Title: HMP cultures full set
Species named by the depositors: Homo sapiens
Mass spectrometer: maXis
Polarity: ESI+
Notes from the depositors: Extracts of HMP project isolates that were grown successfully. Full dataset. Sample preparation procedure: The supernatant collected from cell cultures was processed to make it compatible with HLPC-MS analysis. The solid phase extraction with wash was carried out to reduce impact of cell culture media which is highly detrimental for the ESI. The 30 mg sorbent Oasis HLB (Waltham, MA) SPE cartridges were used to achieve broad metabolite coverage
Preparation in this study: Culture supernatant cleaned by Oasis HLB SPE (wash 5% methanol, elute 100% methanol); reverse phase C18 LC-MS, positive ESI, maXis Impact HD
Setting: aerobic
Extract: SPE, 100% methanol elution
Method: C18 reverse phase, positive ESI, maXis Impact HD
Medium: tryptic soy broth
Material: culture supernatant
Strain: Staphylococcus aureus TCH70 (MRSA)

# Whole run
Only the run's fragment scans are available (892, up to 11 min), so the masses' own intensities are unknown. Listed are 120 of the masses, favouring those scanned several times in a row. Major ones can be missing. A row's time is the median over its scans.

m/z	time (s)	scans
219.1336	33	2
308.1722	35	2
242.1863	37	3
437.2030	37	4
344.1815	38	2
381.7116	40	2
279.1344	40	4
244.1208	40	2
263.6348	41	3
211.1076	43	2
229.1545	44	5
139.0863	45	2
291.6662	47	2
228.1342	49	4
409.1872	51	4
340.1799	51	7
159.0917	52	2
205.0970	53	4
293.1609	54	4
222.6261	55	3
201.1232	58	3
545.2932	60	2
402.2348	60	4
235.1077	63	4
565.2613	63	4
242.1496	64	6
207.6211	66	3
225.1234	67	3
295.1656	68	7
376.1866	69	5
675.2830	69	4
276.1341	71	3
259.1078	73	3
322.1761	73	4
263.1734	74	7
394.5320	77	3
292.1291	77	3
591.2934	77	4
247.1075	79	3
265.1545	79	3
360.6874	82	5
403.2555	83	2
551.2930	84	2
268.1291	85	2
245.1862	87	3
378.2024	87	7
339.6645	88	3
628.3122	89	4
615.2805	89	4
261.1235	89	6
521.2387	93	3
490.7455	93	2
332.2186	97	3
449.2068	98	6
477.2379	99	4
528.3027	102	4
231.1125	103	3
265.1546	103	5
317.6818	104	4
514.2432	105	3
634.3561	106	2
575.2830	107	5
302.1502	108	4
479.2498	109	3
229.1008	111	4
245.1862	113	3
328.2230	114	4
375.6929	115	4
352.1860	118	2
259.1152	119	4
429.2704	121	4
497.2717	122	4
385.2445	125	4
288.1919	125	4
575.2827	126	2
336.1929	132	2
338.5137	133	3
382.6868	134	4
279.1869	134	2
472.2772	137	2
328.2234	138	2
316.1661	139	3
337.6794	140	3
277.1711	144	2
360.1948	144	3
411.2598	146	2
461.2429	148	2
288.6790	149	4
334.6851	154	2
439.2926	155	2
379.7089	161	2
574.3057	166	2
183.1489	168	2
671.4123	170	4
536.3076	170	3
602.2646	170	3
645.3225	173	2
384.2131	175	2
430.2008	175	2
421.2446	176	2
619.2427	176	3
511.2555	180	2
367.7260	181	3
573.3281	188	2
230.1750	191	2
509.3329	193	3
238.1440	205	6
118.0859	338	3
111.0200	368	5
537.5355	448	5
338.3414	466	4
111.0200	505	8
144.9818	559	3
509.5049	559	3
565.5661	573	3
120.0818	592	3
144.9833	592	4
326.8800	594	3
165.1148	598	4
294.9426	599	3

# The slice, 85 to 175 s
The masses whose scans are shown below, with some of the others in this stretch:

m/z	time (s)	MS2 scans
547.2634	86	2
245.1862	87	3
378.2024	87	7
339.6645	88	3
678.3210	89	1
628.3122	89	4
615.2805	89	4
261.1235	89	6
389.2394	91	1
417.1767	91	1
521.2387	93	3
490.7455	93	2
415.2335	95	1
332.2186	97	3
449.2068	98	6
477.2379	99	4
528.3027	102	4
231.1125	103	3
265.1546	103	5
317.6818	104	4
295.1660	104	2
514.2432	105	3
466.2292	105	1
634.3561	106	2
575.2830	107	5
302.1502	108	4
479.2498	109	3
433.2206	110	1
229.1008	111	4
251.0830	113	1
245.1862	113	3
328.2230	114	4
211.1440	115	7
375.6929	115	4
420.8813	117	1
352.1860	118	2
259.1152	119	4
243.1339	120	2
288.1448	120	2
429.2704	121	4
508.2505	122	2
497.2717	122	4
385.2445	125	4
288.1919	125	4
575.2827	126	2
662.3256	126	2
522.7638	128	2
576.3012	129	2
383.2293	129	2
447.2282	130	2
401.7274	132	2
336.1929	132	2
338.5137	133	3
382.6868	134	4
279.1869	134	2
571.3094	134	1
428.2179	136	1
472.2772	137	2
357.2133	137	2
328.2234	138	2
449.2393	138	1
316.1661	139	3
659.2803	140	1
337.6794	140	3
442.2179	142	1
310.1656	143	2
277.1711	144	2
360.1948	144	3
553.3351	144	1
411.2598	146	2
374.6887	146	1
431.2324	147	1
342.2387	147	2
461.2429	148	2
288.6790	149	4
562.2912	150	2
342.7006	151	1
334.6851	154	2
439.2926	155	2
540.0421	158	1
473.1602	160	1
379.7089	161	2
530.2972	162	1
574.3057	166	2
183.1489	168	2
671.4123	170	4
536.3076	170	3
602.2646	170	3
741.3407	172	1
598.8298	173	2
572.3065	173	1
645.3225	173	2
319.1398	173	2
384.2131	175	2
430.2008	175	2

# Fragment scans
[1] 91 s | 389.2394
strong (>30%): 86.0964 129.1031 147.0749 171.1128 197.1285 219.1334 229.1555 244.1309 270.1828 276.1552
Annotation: Likely formula C17H32N4O6 ([M+H]+, ion C17H33N4O6+).
Peaks:
86.0964 C5H12N+
129.1031 C6H13N2O+
147.0749 C5H11N2O3+
171.1128 C8H15N2O2+
197.1285 C10H17N2O2+ (loss of C7H16N2O4)
219.1334 C9H19N2O4+ (loss of C8H14N2O2)
229.1555 C11H21N2O3+ (loss of C6H12N2O3)
244.1309 C15H18NO2+
276.1552 C11H22N3O5+ (loss of C6H11NO)

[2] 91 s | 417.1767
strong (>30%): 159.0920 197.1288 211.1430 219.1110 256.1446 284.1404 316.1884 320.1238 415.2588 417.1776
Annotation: [M+H]+ of C20H24N4O6; a weak lead is O=C(O)CC(NC(=O)C(Cc1c[nH]c2ccccc12)NC(=O)C1CCCN1)C(=O)O or something close to it.
Peaks:
159.0920 C10H11N2+
197.1288 C10H17N2O2+
211.1430 C11H19N2O2+
219.1110 C12H15N2O2+ (loss of C8H10N2O4)
256.1446 C15H18N3O+ (loss of C5H7NO5)
316.1884 C17H24N4O2+•
320.1238 C15H18N3O5+ (loss of C5H7NO)
417.1776 C20H25N4O6+ precursor

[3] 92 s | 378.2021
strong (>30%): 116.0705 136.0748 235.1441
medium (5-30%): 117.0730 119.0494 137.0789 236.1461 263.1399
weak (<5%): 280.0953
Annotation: Likely Tyr-Val-Pro, CC(C)C(NC(=O)C(N)Cc1ccc(O)cc1)C(=O)N1CCCC1C(=O)O or a close isomer (C19H27N3O5, [M+H]+). Likely class: Carboxylic acids and derivatives.
Peaks:
116.0705 C5H10NO2+
119.0494 C8H7O+
136.0748 C8H10NO+
235.1441 C13H19N2O2+ (loss of C6H9NO3)
263.1399 C14H19N2O3+ (loss of C5H9NO2)

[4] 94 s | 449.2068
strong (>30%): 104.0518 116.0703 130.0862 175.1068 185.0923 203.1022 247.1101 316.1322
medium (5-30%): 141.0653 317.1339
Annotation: Likely CSCCC(NC(=O)C(NC(=O)C(N)C(C)O)C(C)O)C(=O)N1CCCC1C(=O)O or a close isomer (C18H32N4O7S, [M+H]+). Likely class: Carboxylic acids and derivatives.
Peaks:
104.0518 C4H10NS+
116.0703 C5H10NO2+
130.0862 C6H12NO2+
141.0653 C6H9N2O2+
175.1068 C7H15N2O3+
185.0923 C8H13N2O3+
203.1022 C8H15N2O4+
247.1101 C10H19N2O3S+
316.1322 C13H22N3O4S+ (loss of C5H11NO3)

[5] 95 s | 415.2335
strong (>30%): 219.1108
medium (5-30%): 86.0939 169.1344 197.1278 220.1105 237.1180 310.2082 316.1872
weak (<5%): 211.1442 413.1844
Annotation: Ion formula probably C20H32N4NaO4+. Another ion of the same compound would help confirm this.
Peaks:
197.1278 C10H17N2O2+
310.2082 C14H29N3NaO3+ (loss of C6H3NO)
316.1872 C17H27NNaO3+ (loss of C3H5N3O)

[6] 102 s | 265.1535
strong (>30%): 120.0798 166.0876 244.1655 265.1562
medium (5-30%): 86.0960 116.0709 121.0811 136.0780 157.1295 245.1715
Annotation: Likely formula C14H20N2O3 ([M+H]+, ion C14H21N2O3+).

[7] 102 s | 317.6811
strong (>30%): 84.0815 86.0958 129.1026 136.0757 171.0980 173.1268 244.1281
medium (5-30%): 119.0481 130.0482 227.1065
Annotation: By mass alone: 86.0958 C5H12N+, 84.0815 C5H10N+. Commonly read as 86.0958 (leucine or isoleucine immonium), 84.0815 (lysine or pipecolate immonium), though other structures fit.

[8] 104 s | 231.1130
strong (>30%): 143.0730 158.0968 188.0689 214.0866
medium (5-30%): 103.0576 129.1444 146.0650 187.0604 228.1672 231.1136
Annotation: Likely formula C13H14N2O2 ([M+H]+, ion C13H15N2O2+).
Peaks:
143.0730 C10H9N+•
158.0968 C11H12N+ (loss of C2H3NO2)
188.0689 C11H10NO2+ (loss of C2H5N)
214.0866 C13H12NO2+ (loss of NH3)
231.1136 C13H15N2O2+ precursor

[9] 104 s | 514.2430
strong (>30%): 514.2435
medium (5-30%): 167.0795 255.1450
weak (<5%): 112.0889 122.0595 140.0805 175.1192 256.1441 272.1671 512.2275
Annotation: Likely formula C21H35N7O6S ([M+H]+, ion C21H36N7O6S+). This scan alone may not settle the call.
Peaks:
122.0595 C7H8NO+
140.0805 C6H10N3O+
175.1192 C6H15N4O2+
255.1450 C11H19N4O3+
514.2435 C21H36N7O6S+ precursor

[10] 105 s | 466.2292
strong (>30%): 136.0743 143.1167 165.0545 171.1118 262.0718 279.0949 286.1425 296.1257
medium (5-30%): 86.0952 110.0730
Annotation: Ion formula probably C21H32N5O7+.
Peaks:
86.0952 C5H12N+
136.0743 C8H10NO+
143.1167 C7H15N2O+
165.0545 C9H9O3+
171.1118 C8H15N2O2+
262.0718 C13H12NO5+
286.1425 C17H20NO3+ (loss of C4H12N4O4)
296.1257 C18H18NO3+

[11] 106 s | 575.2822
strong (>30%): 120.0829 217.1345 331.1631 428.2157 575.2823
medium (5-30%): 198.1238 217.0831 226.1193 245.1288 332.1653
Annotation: Likely NC(=O)CCC(NC(=O)C1CCCN1C(=O)C1CCCN1C(=O)C(N)Cc1ccccc1)C(=O)NC(CO)C(=O)O or a close isomer (C27H38N6O8, [M+H]+). Likely class: Polypeptides.
Peaks:
198.1238 C9H16N3O2+
217.0831 C9H9N6O+
217.1345 C13H17N2O+
245.1288 C14H17N2O2+
331.1631 C18H23N2O4+
575.2823 C27H39N6O8+ precursor

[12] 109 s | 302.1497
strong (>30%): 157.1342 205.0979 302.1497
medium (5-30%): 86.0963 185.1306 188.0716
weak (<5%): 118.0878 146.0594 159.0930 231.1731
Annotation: Ion formula C16H20N3O3+; adduct and structure open. Likely class: Carboxylic acids and derivatives.
Peaks:
86.0963 C5H12N+
146.0594 C9H8NO+ (loss of C7H12N2O2)
185.1306 C14H17+ (loss of C2H3N3O3)
205.0979 C11H13N2O2+ (loss of C5H7NO)
302.1497 C16H20N3O3+ precursor

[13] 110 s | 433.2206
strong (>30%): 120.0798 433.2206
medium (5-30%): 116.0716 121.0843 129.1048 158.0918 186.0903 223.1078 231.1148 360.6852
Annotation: Ion formula probably C20H29N6O5+. This scan alone may not settle the call.
Peaks:
120.0798 C8H10N+
158.0918 C6H12N3O2+
186.0903 C12H12NO+
223.1078 C11H15N2O3+
433.2206 C20H29N6O5+ precursor
Candidates for C20H28N6O5 [M+H]+, with the chance of each:
0.24 PyroGlu-Phe-Arg, NC(N)=NCCCC(NC(=O)C(Cc1ccccc1)NC(=O)C1CCC(=O)N1)C(=O)O
0.76 none of these

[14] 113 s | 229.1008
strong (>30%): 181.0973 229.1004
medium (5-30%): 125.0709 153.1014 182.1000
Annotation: [M+H]+ of C10H16N2O2S; a weak lead is cyclo(methionylpropyl), CSCCC1NC(=O)C2CCCN2C1=O or something close to it.
Peaks:
125.0709 C6H9N2O+ (loss of C4H8OS)
153.1014 C8H13N2O+ (loss of C2H4OS)
181.0973 C9H13N2O2+ (loss of CH4S)
229.1004 C10H17N2O2S+ precursor

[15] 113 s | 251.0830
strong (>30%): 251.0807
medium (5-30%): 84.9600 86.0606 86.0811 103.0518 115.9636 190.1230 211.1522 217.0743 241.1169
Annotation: Comes out with scan 14, and the two masses fit one molecule, C10H16N2O2S, as [M+H]+ there and [M+Na]+ here. So this ion is probably C10H16N2NaO2S+.

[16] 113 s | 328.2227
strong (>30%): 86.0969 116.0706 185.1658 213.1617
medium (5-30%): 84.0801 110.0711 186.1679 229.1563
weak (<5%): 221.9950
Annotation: Ion formula C16H30N3O4+; adduct and structure open.

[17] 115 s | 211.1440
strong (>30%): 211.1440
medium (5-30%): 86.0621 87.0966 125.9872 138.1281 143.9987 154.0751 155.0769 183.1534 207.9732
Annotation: Ion formula C11H19N2O2+; adduct and structure open.

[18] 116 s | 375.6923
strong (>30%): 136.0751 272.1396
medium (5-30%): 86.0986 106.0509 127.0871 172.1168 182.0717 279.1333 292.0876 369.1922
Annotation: By mass alone: 127.0871 C6H11N2O+.

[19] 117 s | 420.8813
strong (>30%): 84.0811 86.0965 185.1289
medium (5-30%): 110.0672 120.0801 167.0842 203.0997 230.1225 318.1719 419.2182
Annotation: By mass alone: 120.0801 C8H10N+, 86.0965 C5H12N+, 84.0811 C5H10N+. Commonly read as 120.0801 (phenylalanine immonium), 86.0965 (leucine or isoleucine immonium), 84.0811 (lysine or pipecolate immonium), though other structures fit.

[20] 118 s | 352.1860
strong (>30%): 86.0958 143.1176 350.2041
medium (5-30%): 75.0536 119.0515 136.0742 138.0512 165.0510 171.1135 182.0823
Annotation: [M+H]+ of C17H25N3O5; a weak lead is Gly-Leu-Tyr, CC(C)CC(NC(=O)CN)C(=O)NC(Cc1ccc(O)cc1)C(=O)O or something close to it.
Peaks:
86.0958 C5H12N+
136.0742 C8H10NO+
143.1176 C7H15N2O+
165.0510 C4H9N2O5+ (loss of C13H17N)
171.1135 C8H15N2O2+ (loss of C9H11NO3)
182.0823 C12H10N2+•
Candidates for C17H25N3O5 [M+H]+, with the chance of each:
0.29 Gly-Leu-Tyr, CC(C)CC(NC(=O)CN)C(=O)NC(Cc1ccc(O)cc1)C(=O)O
0.16 Gly-Ile-Tyr, CCC(C)C(NC(=O)CN)C(=O)NC(Cc1ccc(O)cc1)C(=O)O
0.55 none of these

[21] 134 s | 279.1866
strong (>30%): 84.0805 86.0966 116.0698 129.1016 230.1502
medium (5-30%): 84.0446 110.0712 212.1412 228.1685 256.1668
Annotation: Ion formula probably C19H23N2+. This scan alone may not settle the call. Some main peaks are unassigned, so the spectrum may be mixed.

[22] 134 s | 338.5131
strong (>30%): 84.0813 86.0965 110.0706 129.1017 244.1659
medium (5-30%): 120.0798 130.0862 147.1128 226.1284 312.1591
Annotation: By mass alone: 86.0965 C5H12N+, 84.0813 C5H10N+. Commonly read as 86.0965 (leucine or isoleucine immonium), 84.0813 (lysine or pipecolate immonium), though other structures fit.

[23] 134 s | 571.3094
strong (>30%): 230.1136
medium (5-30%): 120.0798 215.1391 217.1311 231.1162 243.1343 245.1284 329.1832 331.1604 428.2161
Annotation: [M+H]+ of C25H42N6O9; a weak lead is CCC(C)C(NC(=O)C(N)CCC(=O)O)C(=O)NC(C(=O)N1CCCC1C(=O)NC(CC(N)=O)C(=O)O)C(C)C or something close to it.
Peaks:
120.0798 C8H10N+
215.1391 C10H19N2O3+
230.1136 C9H16N3O4+
245.1284 C14H17N2O2+
331.1604 C13H23N4O6+
428.2161 C23H30N3O5+
Candidates for C25H42N6O9 [M+H]+, with the chance of each:
0.13 CCC(C)C(NC(=O)C(N)CCC(=O)O)C(=O)NC(C(=O)N1CCCC1C(=O)NC(CC(N)=O)C(=O)O)C(C)C
0.87 none of these

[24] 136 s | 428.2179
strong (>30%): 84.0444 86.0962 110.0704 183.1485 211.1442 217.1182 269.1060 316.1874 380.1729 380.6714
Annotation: By mass alone: 86.0962 C5H12N+, 84.0444 C4H6NO+. Commonly read as 86.0962 (leucine or isoleucine immonium), 84.0444 (glutamate or glutamine fragment), though other structures fit.

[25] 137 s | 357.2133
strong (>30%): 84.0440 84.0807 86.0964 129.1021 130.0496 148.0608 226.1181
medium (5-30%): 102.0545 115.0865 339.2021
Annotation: Likely formula C16H28N4O5 ([M+H]+, ion C16H29N4O5+).
Peaks:
84.0440 C4H6NO+
84.0807 C5H10N+
86.0964 C5H12N+
102.0545 C4H8NO2+
115.0865 C5H11N2O+
129.1021 C6H13N2O+
130.0496 C5H8NO3+
148.0608 C5H10NO4+
226.1181 C10H16N3O3+ (loss of C6H13NO2)
339.2021 C16H27N4O4+ (loss of H2O)

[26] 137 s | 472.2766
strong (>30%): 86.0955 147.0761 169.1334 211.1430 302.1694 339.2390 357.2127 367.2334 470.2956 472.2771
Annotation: Likely formula C21H37N5O7 ([M+H]+, ion C21H38N5O7+). Likely class: Polypeptides.
Peaks:
86.0955 C5H12N+
147.0761 C5H11N2O3+
169.1334 C9H17N2O+
211.1430 C11H19N2O2+
302.1694 C13H24N3O5+ (loss of C8H14N2O2)
357.2127 C16H29N4O5+ (loss of C5H9NO2)
367.2334 C18H31N4O4+ (loss of C3H7NO3)
472.2771 C21H38N5O7+ precursor

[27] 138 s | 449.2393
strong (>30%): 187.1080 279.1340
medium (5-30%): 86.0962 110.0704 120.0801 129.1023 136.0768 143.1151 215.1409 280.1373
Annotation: Likely formula C22H32N4O6 ([M+H]+, ion C22H33N4O6+).
Peaks:
86.0962 C5H12N+
110.0704 C5H8N3+
120.0801 C8H10N+
129.1023 C6H13N2O+
187.1080 C8H15N2O3+
279.1340 C14H19N2O4+ (loss of C8H14N2O2)

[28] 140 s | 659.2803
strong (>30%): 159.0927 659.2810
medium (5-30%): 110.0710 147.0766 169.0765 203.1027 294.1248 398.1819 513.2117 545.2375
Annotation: Ion formula C29H39N8O10+; adduct and structure open. Likely class: Polypeptides.
Peaks:
110.0710 C5H8N3+
147.0766 C5H11N2O3+
169.0765 C11H9N2+
659.2810 C29H39N8O10+ precursor

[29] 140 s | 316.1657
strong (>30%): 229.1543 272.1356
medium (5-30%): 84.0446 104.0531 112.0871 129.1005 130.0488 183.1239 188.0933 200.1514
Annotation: By mass alone: 84.0446 C4H6NO+. Commonly read as 84.0446 (glutamate or glutamine fragment), though other structures fit.

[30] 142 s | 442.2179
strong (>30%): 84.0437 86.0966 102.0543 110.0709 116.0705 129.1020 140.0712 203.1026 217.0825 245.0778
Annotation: By mass alone: 140.0712 C7H10NO2+, 116.0705 C5H10NO2+, 102.0543 C4H8NO2+, 86.0966 C5H12N+, 84.0437 C4H6NO+. Commonly read as 86.0966 (leucine or isoleucine immonium), 84.0437 (glutamate or glutamine fragment), though other structures fit.

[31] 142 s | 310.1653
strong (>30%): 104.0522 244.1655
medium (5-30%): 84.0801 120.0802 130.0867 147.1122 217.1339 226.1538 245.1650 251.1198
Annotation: By mass alone: 130.0867 C6H12NO2+, 120.0802 C8H10N+, 84.0801 C5H10N+. Commonly read as 120.0802 (phenylalanine immonium), 84.0801 (lysine or pipecolate immonium), though other structures fit.

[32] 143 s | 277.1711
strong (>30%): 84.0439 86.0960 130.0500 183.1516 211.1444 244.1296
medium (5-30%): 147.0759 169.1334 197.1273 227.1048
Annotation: By mass alone: 86.0960 C5H12N+. Commonly read as 86.0960 (leucine or isoleucine immonium), though other structures fit.

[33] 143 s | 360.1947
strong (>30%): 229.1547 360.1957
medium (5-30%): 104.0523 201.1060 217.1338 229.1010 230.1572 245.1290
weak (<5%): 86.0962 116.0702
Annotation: Likely formula C16H29N3O4S ([M+H]+, ion C16H30N3O4S+).
Peaks:
86.0962 C5H12N+
104.0523 C4H10NS+
116.0702 C5H10NO2+
201.1060 C9H17N2OS+ (loss of C7H13NO3)
217.1338 C13H17N2O+
229.1010 C10H17N2O2S+ (loss of C6H13NO2)
229.1547 C11H21N2O3+ (loss of C5H9NOS)
245.1290 C14H17N2O2+
360.1957 C16H30N3O4S+ precursor
Candidates for C16H29N3O4S [M+H]+, with the chance of each:
0.26 Met-Pro-Ile, CCC(C)C(NC(=O)C1CCCN1C(=O)C(N)CCSC)C(=O)O
0.21 Met-Pro-Leu, CSCCC(N)C(=O)N1CCCC1C(=O)NC(CC(C)C)C(=O)O
0.53 none of these

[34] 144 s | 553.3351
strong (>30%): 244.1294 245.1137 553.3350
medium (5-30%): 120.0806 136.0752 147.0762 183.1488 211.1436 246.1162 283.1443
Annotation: [M+H]+ of C26H44N6O7; a weak lead is CC(C)CC(N)C(=O)N1CCCC1C(=O)NC(C(=O)N1CCCC1C(=O)NC(CCC(N)=O)C(=O)O)C(C)C or something close to it.
Peaks:
120.0806 C8H10N+
136.0752 C8H10NO+
147.0762 C5H11N2O3+
183.1488 C10H19N2O+
211.1436 C11H19N2O2+
244.1294 C10H18N3O4+
283.1443 C17H19N2O2+
553.3350 C26H45N6O7+ precursor

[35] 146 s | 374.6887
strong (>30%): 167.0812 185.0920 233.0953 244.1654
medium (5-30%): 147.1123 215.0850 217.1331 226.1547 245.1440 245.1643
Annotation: Not annotated.

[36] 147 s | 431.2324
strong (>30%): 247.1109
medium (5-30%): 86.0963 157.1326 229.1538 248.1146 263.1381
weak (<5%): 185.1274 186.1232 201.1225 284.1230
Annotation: Likely formula C19H34N4O5S ([M+H]+, ion C19H35N4O5S+).
Peaks:
86.0963 C5H12N+
157.1326 C8H17N2O+
185.1274 C9H17N2O2+
186.1232 C8H16N3O2+
201.1225 C9H17N2O3+
229.1538 C11H21N2O3+
247.1109 C10H19N2O3S+ (loss of C9H16N2O2)
263.1381 C14H19N2O3+
284.1230 C12H18N3O5+ (loss of C7H17NS)
Candidates for C19H34N4O5S [M+H]+, with the chance of each:
0.10 CCC(C)C(NC(=O)C(C)N)C(=O)N1CCCC1C(=O)NC(CCSC)C(=O)O
0.04 CSCCC(NC(=O)C1CCCN1C(=O)C(CC(C)C)NC(=O)C(C)N)C(=O)O
0.86 none of these

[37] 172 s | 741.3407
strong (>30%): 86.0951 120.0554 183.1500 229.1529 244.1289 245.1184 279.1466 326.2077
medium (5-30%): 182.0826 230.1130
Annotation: By mass alone: 86.0951 C5H12N+. Commonly read as 86.0951 (leucine or isoleucine immonium), though other structures fit.

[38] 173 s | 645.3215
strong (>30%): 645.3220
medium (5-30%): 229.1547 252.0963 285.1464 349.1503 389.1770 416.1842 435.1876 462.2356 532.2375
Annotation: Likely formula C29H46N6O9 ([M+Na]+, ion C29H46N6NaO9+). This scan alone may not settle the call.
Peaks:
416.1842 C26H26NO4+
645.3220 C29H46N6NaO9+ precursor

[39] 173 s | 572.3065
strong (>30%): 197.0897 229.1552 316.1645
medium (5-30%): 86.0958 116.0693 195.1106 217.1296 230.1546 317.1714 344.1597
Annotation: Likely formula C29H41N5O7 ([M+H]+, ion C29H42N5O7+). This scan alone may not settle the call.
Peaks:
86.0958 C5H12N+
116.0693 C5H10NO2+
217.1296 C8H17N4O3+
229.1552 C11H21N2O3+
230.1546 C15H20NO+
316.1645 C17H22N3O3+
344.1597 C18H22N3O4+

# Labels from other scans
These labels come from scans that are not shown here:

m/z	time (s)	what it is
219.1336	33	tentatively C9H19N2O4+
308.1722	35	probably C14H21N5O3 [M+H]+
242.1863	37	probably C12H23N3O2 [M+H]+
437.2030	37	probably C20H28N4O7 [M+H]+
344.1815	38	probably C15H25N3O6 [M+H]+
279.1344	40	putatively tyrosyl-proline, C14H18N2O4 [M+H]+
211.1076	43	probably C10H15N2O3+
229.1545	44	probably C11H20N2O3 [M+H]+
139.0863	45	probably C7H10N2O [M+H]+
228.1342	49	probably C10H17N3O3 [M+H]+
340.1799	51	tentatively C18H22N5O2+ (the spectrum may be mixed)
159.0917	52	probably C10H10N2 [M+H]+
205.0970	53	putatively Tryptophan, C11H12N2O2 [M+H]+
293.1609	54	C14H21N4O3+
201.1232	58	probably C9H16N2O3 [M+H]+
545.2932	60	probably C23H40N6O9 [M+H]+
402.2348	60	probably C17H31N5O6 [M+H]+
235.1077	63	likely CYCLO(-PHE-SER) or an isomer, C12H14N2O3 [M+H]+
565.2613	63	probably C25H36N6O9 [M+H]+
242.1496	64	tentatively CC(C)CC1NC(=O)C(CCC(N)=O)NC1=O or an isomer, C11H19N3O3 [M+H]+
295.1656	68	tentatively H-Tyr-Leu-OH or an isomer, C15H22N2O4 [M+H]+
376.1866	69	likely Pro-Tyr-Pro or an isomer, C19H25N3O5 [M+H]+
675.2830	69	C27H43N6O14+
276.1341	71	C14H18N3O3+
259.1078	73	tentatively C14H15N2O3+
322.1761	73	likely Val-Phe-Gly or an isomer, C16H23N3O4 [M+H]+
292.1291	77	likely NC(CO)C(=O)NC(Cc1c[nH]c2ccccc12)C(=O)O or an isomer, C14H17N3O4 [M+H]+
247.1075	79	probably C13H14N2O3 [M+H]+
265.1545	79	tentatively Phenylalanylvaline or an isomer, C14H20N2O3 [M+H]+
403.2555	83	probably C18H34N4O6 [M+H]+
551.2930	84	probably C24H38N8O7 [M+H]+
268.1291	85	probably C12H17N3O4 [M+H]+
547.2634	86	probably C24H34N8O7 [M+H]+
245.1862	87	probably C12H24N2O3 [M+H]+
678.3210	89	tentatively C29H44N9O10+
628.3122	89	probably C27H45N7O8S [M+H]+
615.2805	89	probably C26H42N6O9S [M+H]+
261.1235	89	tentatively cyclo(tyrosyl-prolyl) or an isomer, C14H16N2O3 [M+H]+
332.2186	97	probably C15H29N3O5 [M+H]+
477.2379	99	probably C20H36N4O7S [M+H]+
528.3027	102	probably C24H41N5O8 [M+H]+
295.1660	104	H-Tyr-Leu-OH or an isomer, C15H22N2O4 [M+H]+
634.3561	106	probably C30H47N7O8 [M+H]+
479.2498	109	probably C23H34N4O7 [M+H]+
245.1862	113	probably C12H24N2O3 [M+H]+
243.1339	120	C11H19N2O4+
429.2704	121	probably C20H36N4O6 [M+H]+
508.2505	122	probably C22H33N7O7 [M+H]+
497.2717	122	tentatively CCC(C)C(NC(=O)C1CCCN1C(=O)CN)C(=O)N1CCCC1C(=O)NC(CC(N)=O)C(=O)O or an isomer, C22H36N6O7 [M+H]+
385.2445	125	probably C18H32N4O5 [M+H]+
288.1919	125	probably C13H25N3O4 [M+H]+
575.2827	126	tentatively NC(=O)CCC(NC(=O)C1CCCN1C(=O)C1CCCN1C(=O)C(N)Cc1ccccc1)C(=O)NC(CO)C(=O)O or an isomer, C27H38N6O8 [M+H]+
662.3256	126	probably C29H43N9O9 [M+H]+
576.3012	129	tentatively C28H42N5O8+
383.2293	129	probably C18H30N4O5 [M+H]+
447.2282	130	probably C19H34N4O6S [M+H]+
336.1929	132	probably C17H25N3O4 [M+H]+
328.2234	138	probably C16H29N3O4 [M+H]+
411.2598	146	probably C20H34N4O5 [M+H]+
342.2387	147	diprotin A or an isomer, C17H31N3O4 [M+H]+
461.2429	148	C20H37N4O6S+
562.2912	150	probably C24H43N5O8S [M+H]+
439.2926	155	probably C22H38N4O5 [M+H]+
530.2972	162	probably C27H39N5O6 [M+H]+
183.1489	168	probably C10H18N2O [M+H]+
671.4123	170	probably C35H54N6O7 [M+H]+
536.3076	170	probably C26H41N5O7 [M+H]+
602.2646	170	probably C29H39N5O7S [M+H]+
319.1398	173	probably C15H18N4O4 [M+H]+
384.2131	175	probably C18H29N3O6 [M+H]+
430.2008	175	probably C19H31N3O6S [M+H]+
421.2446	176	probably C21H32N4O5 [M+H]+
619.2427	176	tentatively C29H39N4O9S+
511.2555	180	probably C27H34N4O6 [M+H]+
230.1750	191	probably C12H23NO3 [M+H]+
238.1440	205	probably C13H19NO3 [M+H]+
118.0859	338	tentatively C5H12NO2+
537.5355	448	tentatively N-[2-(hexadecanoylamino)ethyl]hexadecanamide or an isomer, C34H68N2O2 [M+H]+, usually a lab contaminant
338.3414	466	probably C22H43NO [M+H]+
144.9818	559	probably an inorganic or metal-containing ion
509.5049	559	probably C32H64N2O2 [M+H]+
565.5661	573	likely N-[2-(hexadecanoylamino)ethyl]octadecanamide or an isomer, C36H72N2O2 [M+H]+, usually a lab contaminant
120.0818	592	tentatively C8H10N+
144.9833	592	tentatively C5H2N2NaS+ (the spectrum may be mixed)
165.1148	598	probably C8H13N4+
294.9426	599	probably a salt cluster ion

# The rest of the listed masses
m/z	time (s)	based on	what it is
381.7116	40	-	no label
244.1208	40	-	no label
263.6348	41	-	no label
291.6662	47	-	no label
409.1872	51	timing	probably [2M+H]+ of the molecule that gives 205.0970 (putatively Tryptophan)
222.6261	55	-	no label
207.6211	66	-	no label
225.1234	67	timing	probably [M+H-NH3]+ of the molecule that gives 242.1496 (tentatively CC(C)CC1NC(=O)C(CCC(N)=O)NC1=O or an isomer)
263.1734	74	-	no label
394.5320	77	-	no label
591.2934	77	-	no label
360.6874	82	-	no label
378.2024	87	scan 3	likely Tyr-Val-Pro or an isomer, C19H27N3O5 [M+H]+
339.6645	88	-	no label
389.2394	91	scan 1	probably C17H32N4O6 [M+H]+
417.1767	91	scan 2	tentatively O=C(O)CC(NC(=O)C(Cc1c[nH]c2ccccc12)NC(=O)C1CCCN1)C(=O)O or an isomer, C20H24N4O6 [M+H]+
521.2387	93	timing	probably [2M+H]+ of the molecule that gives 261.1235 (tentatively cyclo(tyrosyl-prolyl) or an isomer)
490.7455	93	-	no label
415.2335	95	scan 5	tentatively C20H32N4NaO4+
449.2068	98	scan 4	likely CSCCC(NC(=O)C(NC(=O)C(N)C(C)O)C(C)O)C(=O)N1CCCC1C(=O)O or an isomer, C18H32N4O7S [M+H]+
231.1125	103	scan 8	probably C13H14N2O2 [M+H]+
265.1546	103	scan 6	probably C14H20N2O3 [M+H]+
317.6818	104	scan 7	no label
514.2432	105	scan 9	probably C21H35N7O6S [M+H]+
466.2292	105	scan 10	tentatively C21H32N5O7+
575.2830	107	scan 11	likely NC(=O)CCC(NC(=O)C1CCCN1C(=O)C1CCCN1C(=O)C(N)Cc1ccccc1)C(=O)NC(CO)C(=O)O or an isomer, C27H38N6O8 [M+H]+
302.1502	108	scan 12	C16H20N3O3+
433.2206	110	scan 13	tentatively C20H29N6O5+
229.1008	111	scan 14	tentatively cyclo(methionylpropyl) or an isomer, C10H16N2O2S [M+H]+
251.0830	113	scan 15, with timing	probably [M+Na]+ of the molecule that gives 229.1008 (tentatively cyclo(methionylpropyl) or an isomer)
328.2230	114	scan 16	probably C16H30N3O4+
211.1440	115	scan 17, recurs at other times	probably C11H19N2O2+ (perhaps background, or a peak's tail)
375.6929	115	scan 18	no label
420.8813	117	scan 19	no label
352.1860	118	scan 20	tentatively Gly-Leu-Tyr or an isomer, C17H25N3O5 [M+H]+
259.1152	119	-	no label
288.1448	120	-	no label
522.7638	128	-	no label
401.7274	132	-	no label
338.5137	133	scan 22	no label
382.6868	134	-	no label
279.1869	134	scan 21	tentatively C19H23N2+ (the spectrum may be mixed)
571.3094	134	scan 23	tentatively CCC(C)C(NC(=O)C(N)CCC(=O)O)C(=O)NC(C(=O)N1CCCC1C(=O)NC(CC(N)=O)C(=O)O)C(C)C or an isomer, C25H42N6O9 [M+H]+
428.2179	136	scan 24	no label
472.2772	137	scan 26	probably C21H37N5O7 [M+H]+
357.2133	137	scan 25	probably C16H28N4O5 [M+H]+
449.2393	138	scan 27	probably C22H32N4O6 [M+H]+
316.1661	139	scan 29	no label
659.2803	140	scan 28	C29H39N8O10+
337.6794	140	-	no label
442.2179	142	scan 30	no label
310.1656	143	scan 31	no label
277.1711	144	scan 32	no label
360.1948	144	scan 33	probably C16H29N3O4S [M+H]+
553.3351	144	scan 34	tentatively CC(C)CC(N)C(=O)N1CCCC1C(=O)NC(C(=O)N1CCCC1C(=O)NC(CCC(N)=O)C(=O)O)C(C)C or an isomer, C26H44N6O7 [M+H]+
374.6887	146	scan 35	no label
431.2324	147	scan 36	probably C19H34N4O5S [M+H]+
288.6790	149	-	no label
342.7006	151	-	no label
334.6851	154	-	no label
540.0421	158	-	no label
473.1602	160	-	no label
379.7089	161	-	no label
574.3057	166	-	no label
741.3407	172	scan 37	no label
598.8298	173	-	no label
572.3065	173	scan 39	probably C29H41N5O7 [M+H]+
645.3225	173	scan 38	probably C29H46N6O9 [M+Na]+
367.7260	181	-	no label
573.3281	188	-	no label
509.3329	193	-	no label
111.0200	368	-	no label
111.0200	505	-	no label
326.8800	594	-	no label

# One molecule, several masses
- At 53 s, 2 masses probably come from one molecule, putatively Tryptophan (C11H12N2O2): 205.0970 [M+H]+ and 409.1872 [2M+H]+.
- At 64 s, 2 masses probably come from one molecule, tentatively CC(C)CC1NC(=O)C(CCC(N)=O)NC1=O or an isomer (C11H19N3O3): 242.1496 [M+H]+ and 225.1234 [M+H-NH3]+.
- At 89 s, 2 masses probably come from one molecule, tentatively cyclo(tyrosyl-prolyl) or an isomer (C14H16N2O3): 261.1235 [M+H]+ and 521.2387 [2M+H]+.
- At 111 s, 2 masses probably come from one molecule, tentatively cyclo(methionylpropyl) or an isomer (C10H16N2O2S): 229.1008 [M+H]+ and 251.0830 [M+Na]+.